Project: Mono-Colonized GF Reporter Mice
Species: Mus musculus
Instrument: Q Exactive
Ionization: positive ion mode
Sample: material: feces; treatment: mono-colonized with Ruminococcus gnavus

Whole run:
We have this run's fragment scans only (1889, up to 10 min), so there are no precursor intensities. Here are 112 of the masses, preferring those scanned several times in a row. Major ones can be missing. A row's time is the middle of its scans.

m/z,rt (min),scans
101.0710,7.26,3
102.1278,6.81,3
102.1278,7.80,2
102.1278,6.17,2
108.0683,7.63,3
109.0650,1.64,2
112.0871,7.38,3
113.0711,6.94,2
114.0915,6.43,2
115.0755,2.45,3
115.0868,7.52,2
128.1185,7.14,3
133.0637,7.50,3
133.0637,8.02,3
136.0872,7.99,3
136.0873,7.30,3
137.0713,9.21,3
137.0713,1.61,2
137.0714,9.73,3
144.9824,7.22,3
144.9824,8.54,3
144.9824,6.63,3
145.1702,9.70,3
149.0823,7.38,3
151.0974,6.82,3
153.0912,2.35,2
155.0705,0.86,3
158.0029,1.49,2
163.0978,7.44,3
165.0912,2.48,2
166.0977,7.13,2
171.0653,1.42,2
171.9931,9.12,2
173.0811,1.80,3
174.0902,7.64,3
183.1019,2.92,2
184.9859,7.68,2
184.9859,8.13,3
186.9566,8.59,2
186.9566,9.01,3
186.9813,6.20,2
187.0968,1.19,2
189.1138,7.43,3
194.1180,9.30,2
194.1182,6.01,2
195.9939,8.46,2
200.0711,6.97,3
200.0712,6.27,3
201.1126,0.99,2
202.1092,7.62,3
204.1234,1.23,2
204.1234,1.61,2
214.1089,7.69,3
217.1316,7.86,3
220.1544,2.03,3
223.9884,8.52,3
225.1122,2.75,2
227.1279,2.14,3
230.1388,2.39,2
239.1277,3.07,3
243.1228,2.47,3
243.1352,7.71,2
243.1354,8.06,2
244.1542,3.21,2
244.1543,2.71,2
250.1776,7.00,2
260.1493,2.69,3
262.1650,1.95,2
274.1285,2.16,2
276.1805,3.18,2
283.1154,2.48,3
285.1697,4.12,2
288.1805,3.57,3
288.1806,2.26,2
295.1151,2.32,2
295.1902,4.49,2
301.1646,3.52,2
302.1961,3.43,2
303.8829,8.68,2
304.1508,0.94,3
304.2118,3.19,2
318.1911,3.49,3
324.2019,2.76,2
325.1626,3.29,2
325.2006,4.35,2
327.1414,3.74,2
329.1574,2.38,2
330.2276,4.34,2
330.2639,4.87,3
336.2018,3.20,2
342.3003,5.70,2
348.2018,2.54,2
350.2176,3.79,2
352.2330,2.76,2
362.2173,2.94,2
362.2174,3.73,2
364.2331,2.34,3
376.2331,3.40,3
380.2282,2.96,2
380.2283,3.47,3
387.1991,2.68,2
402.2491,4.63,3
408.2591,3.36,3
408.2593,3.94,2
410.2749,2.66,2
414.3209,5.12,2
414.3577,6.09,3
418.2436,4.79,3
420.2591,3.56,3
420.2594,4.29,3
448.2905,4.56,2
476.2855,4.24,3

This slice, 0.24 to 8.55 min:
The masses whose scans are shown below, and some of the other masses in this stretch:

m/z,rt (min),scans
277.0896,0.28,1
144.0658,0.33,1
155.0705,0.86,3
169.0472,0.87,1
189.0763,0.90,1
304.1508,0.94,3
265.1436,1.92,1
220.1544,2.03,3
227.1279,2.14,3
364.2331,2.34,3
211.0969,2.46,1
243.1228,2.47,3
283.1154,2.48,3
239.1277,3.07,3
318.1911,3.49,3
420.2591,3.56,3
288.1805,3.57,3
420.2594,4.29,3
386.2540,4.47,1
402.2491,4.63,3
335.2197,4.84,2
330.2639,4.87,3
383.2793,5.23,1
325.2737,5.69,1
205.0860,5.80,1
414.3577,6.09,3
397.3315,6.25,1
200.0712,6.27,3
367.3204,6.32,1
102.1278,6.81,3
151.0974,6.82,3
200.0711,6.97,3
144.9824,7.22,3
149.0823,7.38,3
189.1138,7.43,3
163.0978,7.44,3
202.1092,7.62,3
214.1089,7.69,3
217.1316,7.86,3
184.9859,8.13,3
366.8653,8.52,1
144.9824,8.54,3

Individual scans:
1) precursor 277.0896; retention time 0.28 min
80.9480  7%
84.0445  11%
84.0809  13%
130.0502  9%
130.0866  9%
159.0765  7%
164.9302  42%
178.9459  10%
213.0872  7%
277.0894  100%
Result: By mass alone: 159.0765 C6H11N2O3+, 130.0866 C6H12NO2+, 130.0502 C5H8NO3+, 84.0809 C5H10N+, 84.0445 C4H6NO+.

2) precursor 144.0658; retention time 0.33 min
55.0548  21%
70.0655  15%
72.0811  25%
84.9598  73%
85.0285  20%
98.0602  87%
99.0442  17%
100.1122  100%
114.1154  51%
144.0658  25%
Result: Likely formula C6H9NO3 ([M+H]+, ion C6H10NO3+).

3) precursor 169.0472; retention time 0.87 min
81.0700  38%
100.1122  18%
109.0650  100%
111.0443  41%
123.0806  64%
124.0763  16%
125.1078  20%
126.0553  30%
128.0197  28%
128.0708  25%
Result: Tentative composition C6H10NaO4+. This spectrum alone may not be enough to confirm it. Some main peaks are unassigned, so the spectrum may be mixed.

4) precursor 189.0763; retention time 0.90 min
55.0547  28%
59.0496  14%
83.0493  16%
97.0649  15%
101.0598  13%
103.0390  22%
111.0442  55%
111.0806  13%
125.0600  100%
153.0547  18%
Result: Likely formula C8H12O5 ([M+H]+, ion C8H13O5+).
Peak formulas, by exact mass: 55.0547 C4H7+ | 59.0496 C3H7O+ | 83.0493 C5H7O+ | 97.0649 C6H9O+ (C2H4O4 lost) | 101.0598 C5H9O2+ (C3H4O3 lost) | 103.0390 C4H7O3+ (C4H6O2 lost) | 111.0442 C6H7O2+ (C2H6O3 lost) | 111.0806 C7H11O+ (CH2O4 lost) | 125.0600 C7H9O2+ (CH2O2 + H2O lost) | 153.0547 C8H9O3+ (2 H2O lost)

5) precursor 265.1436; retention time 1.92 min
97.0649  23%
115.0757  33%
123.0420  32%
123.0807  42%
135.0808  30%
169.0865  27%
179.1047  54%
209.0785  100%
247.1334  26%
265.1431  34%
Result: The ion is C15H21O4+.
Peak formulas, by exact mass: 97.0649 C6H9O+ | 115.0757 C6H11O2+ | 135.0808 C9H11O+ | 169.0865 C9H13O3+ (C6H8O lost) | 247.1334 C15H19O3+ (H2O lost) | 265.1431 C15H21O4+ precursor

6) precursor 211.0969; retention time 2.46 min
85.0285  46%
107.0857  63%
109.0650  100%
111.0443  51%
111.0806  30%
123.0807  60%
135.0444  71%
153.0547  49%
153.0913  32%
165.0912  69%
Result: Likely formula C11H14O4 ([M+H]+, ion C11H15O4+).
Peak formulas, by exact mass: 85.0285 C4H5O2+ | 107.0857 C8H11+ | 109.0650 C7H9O+ | 111.0443 C6H7O2+ | 111.0806 C7H11O+ | 135.0444 C8H7O2+ (C3H8O2 lost) | 153.0547 C8H9O3+ (C3H6O lost) | 153.0913 C9H13O2+ (C2H2O2 lost) | 165.0912 C10H13O2+ (CH2O2 lost)

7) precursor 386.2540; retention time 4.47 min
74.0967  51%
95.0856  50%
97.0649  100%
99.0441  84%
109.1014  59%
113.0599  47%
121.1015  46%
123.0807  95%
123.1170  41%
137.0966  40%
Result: Tentative composition C20H36NO6+.
Peak formulas, by exact mass: 95.0856 C7H11+ | 97.0649 C6H9O+ | 99.0441 C5H7O2+ | 109.1014 C8H13+ | 113.0599 C6H9O2+ | 123.1170 C9H15+ | 137.0966 C9H13O+

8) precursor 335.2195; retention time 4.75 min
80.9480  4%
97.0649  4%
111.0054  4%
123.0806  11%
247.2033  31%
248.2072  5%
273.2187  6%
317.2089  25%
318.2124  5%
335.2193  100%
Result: Likely formula C18H32O4 ([M+Na]+, ion C18H32NaO4+).
Peak formulas, by exact mass: 97.0649 C6H9O+ | 111.0054 C3H4NaO3+ | 247.2033 C15H28NaO+ (C3H4O3 lost) | 273.2187 C17H30NaO+ (CH2O3 lost) | 317.2089 C18H30NaO3+ (H2O lost) | 335.2193 C18H32NaO4+ precursor

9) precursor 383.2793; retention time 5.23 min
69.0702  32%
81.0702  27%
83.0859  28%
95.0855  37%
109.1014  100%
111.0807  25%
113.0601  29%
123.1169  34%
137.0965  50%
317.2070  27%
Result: The ion is C22H39O5+.
Peak formulas, by exact mass: 69.0702 C5H9+ | 81.0702 C6H9+ | 83.0859 C6H11+ | 95.0855 C7H11+ | 109.1014 C8H13+ | 111.0807 C7H11O+ | 113.0601 C6H9O2+ | 123.1169 C9H15+ | 137.0965 C9H13O+

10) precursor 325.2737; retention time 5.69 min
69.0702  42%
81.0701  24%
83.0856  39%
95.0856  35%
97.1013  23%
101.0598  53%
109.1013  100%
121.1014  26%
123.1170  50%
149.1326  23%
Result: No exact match. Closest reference: MG 16:1 ([M+H-H2O]+ 311.2581), shifted by +14.0157 (+CH2). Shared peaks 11, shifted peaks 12. Ion formula C20H37O3+. Treat the relationship as a lead only.
Peak formulas, by exact mass: 69.0702 C5H9+ | 81.0701 C6H9+ | 83.0856 C6H11+ | 95.0856 C7H11+ | 97.1013 C7H13+ | 101.0598 C5H9O2+ | 109.1013 C8H13+ | 123.1170 C9H15+ | 149.1326 C11H17+

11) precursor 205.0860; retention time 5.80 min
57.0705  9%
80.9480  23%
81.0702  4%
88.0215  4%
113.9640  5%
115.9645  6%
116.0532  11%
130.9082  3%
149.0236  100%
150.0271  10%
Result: The ion is C12H13O3+.
Peak formulas, by exact mass: 57.0705 C4H9+ | 149.0236 C8H5O3+ (C4H8 lost)
Structure candidates for C12H14O4 [M+H-H2O]+, most likely first: Diethyl phthalate, CCOC(=O)c1ccccc1C(=O)OCC 0.25 | Monobutyl phthalate, CCCCOC(=O)c1ccccc1C(=O)O 0.07 | other 0.68

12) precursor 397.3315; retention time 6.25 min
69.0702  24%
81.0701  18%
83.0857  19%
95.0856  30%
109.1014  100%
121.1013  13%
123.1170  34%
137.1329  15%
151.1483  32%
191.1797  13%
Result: Likely formula C24H44O4 ([M+H]+, ion C24H45O4+).
Peak formulas, by exact mass: 69.0702 C5H9+ | 81.0701 C6H9+ | 83.0857 C6H11+ | 95.0856 C7H11+ | 109.1014 C8H13+ | 123.1170 C9H15+ | 137.1329 C10H17+ | 151.1483 C11H19+ | 191.1797 C14H23+

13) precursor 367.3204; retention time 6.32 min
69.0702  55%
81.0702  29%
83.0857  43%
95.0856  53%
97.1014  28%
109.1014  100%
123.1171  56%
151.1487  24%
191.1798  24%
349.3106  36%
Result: Likely formula C23H42O3 ([M+H]+, ion C23H43O3+).
Peak formulas, by exact mass: 69.0702 C5H9+ | 81.0702 C6H9+ | 83.0857 C6H11+ | 95.0856 C7H11+ | 97.1014 C7H13+ | 109.1014 C8H13+ | 123.1171 C9H15+ | 151.1487 C11H19+ | 191.1798 C14H23+ | 349.3106 C23H41O2+ (H2O lost)

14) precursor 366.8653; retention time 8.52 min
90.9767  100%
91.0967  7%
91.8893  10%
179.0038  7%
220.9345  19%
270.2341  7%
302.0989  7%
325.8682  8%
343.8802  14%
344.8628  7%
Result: Likely inorganic or metal-containing ion.

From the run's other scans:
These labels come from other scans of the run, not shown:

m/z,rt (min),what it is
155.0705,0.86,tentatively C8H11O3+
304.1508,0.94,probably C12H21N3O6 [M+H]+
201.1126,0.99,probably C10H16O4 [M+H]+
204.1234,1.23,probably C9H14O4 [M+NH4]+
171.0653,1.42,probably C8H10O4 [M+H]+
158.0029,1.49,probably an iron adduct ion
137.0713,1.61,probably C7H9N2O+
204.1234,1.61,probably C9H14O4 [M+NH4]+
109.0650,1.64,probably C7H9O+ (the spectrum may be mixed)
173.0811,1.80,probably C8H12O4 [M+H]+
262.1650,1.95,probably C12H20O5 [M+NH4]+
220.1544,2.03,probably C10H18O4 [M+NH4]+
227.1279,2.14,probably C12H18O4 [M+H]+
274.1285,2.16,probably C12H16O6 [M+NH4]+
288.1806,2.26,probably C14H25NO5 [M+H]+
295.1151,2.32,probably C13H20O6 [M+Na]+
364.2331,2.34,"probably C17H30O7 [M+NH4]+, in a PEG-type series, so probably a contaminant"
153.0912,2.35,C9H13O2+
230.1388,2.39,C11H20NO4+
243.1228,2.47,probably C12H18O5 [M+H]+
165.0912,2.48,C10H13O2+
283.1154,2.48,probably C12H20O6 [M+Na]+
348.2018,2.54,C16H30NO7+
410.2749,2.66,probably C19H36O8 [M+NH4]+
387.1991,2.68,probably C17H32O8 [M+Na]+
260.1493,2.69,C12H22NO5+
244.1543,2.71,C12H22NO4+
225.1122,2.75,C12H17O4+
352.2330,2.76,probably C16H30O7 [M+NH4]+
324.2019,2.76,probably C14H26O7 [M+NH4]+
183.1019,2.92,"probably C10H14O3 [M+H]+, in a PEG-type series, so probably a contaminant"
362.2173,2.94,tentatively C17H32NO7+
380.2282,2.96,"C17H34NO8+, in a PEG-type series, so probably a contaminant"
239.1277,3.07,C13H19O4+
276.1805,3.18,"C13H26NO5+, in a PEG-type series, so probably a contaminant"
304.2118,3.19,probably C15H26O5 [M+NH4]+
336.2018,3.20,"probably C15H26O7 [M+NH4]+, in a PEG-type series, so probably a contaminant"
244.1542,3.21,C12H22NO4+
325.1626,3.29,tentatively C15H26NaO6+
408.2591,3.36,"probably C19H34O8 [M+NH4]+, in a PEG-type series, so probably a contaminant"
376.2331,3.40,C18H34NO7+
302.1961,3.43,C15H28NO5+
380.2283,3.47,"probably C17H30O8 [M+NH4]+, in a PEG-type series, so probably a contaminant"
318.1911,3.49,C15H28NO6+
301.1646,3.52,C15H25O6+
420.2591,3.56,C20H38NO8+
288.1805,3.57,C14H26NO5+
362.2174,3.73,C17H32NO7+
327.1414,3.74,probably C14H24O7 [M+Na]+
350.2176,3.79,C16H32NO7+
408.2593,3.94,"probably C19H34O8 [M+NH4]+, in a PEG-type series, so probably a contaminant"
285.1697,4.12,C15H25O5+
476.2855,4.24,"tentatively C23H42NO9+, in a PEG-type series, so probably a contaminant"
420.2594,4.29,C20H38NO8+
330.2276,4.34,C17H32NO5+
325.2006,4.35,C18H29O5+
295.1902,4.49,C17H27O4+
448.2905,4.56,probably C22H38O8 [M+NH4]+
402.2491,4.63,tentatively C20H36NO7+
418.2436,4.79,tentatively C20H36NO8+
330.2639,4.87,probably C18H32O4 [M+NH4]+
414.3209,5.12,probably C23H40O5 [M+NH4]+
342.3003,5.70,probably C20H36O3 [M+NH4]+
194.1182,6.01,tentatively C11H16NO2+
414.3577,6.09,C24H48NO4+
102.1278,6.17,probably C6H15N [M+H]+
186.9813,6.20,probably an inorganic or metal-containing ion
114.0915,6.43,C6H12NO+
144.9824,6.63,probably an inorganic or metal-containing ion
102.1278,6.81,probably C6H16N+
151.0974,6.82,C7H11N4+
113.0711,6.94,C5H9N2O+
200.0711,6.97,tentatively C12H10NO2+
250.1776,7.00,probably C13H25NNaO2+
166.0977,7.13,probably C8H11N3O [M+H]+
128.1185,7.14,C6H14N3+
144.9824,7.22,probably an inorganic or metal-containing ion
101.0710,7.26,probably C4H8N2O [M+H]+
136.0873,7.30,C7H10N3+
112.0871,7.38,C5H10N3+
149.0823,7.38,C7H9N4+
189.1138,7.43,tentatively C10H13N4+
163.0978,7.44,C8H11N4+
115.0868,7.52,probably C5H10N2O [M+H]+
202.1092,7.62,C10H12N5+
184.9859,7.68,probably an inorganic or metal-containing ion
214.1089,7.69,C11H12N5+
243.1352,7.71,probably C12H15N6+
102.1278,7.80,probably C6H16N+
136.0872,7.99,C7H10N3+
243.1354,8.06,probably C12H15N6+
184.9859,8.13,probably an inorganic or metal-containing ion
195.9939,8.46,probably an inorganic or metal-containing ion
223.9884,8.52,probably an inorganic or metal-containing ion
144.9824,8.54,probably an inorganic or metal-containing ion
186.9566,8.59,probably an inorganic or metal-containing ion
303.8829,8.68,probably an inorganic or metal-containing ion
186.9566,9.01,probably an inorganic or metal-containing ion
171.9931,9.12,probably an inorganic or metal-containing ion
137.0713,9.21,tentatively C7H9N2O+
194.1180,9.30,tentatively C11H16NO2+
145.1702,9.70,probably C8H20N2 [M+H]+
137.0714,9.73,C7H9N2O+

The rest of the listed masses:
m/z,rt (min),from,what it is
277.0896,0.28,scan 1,unknown
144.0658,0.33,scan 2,probably C6H9NO3 [M+H]+
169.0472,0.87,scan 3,tentatively C6H10NaO4+ (the spectrum may be mixed)
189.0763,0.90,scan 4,probably C8H12O5 [M+H]+
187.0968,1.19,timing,probably [M+H]+ of the molecule that gives 204.1234 (C9H14O4)
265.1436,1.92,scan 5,C15H21O4+
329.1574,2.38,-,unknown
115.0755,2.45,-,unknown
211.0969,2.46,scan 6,probably C11H14O4 [M+H]+
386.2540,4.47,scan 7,tentatively C20H36NO6+
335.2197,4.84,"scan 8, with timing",probably [M+Na]+ of the molecule that gives 330.2639 (C18H32O4)
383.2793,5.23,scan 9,C22H39O5+
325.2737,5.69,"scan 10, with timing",probably [M+H]+ of the molecule that gives 342.3003 (C20H36O3)
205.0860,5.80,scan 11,C12H13O3+
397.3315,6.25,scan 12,probably C24H44O4 [M+H]+
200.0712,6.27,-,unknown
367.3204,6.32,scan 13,probably C23H42O3 [M+H]+
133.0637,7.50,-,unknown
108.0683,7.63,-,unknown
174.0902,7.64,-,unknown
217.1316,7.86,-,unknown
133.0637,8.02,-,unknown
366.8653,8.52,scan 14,probably an inorganic or metal-containing ion

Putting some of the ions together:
- At 1.23 min, 2 masses probably come from one molecule, C9H14O4: 204.1234 [M+NH4]+ and 187.0968 [M+H]+.
- At 4.87 min, 2 masses probably come from one molecule, C18H32O4: 330.2639 [M+NH4]+ and 335.2197 [M+Na]+.
- At 5.70 min, 2 masses probably come from one molecule, C20H36O3: 342.3003 [M+NH4]+ and 325.2737 [M+H]+.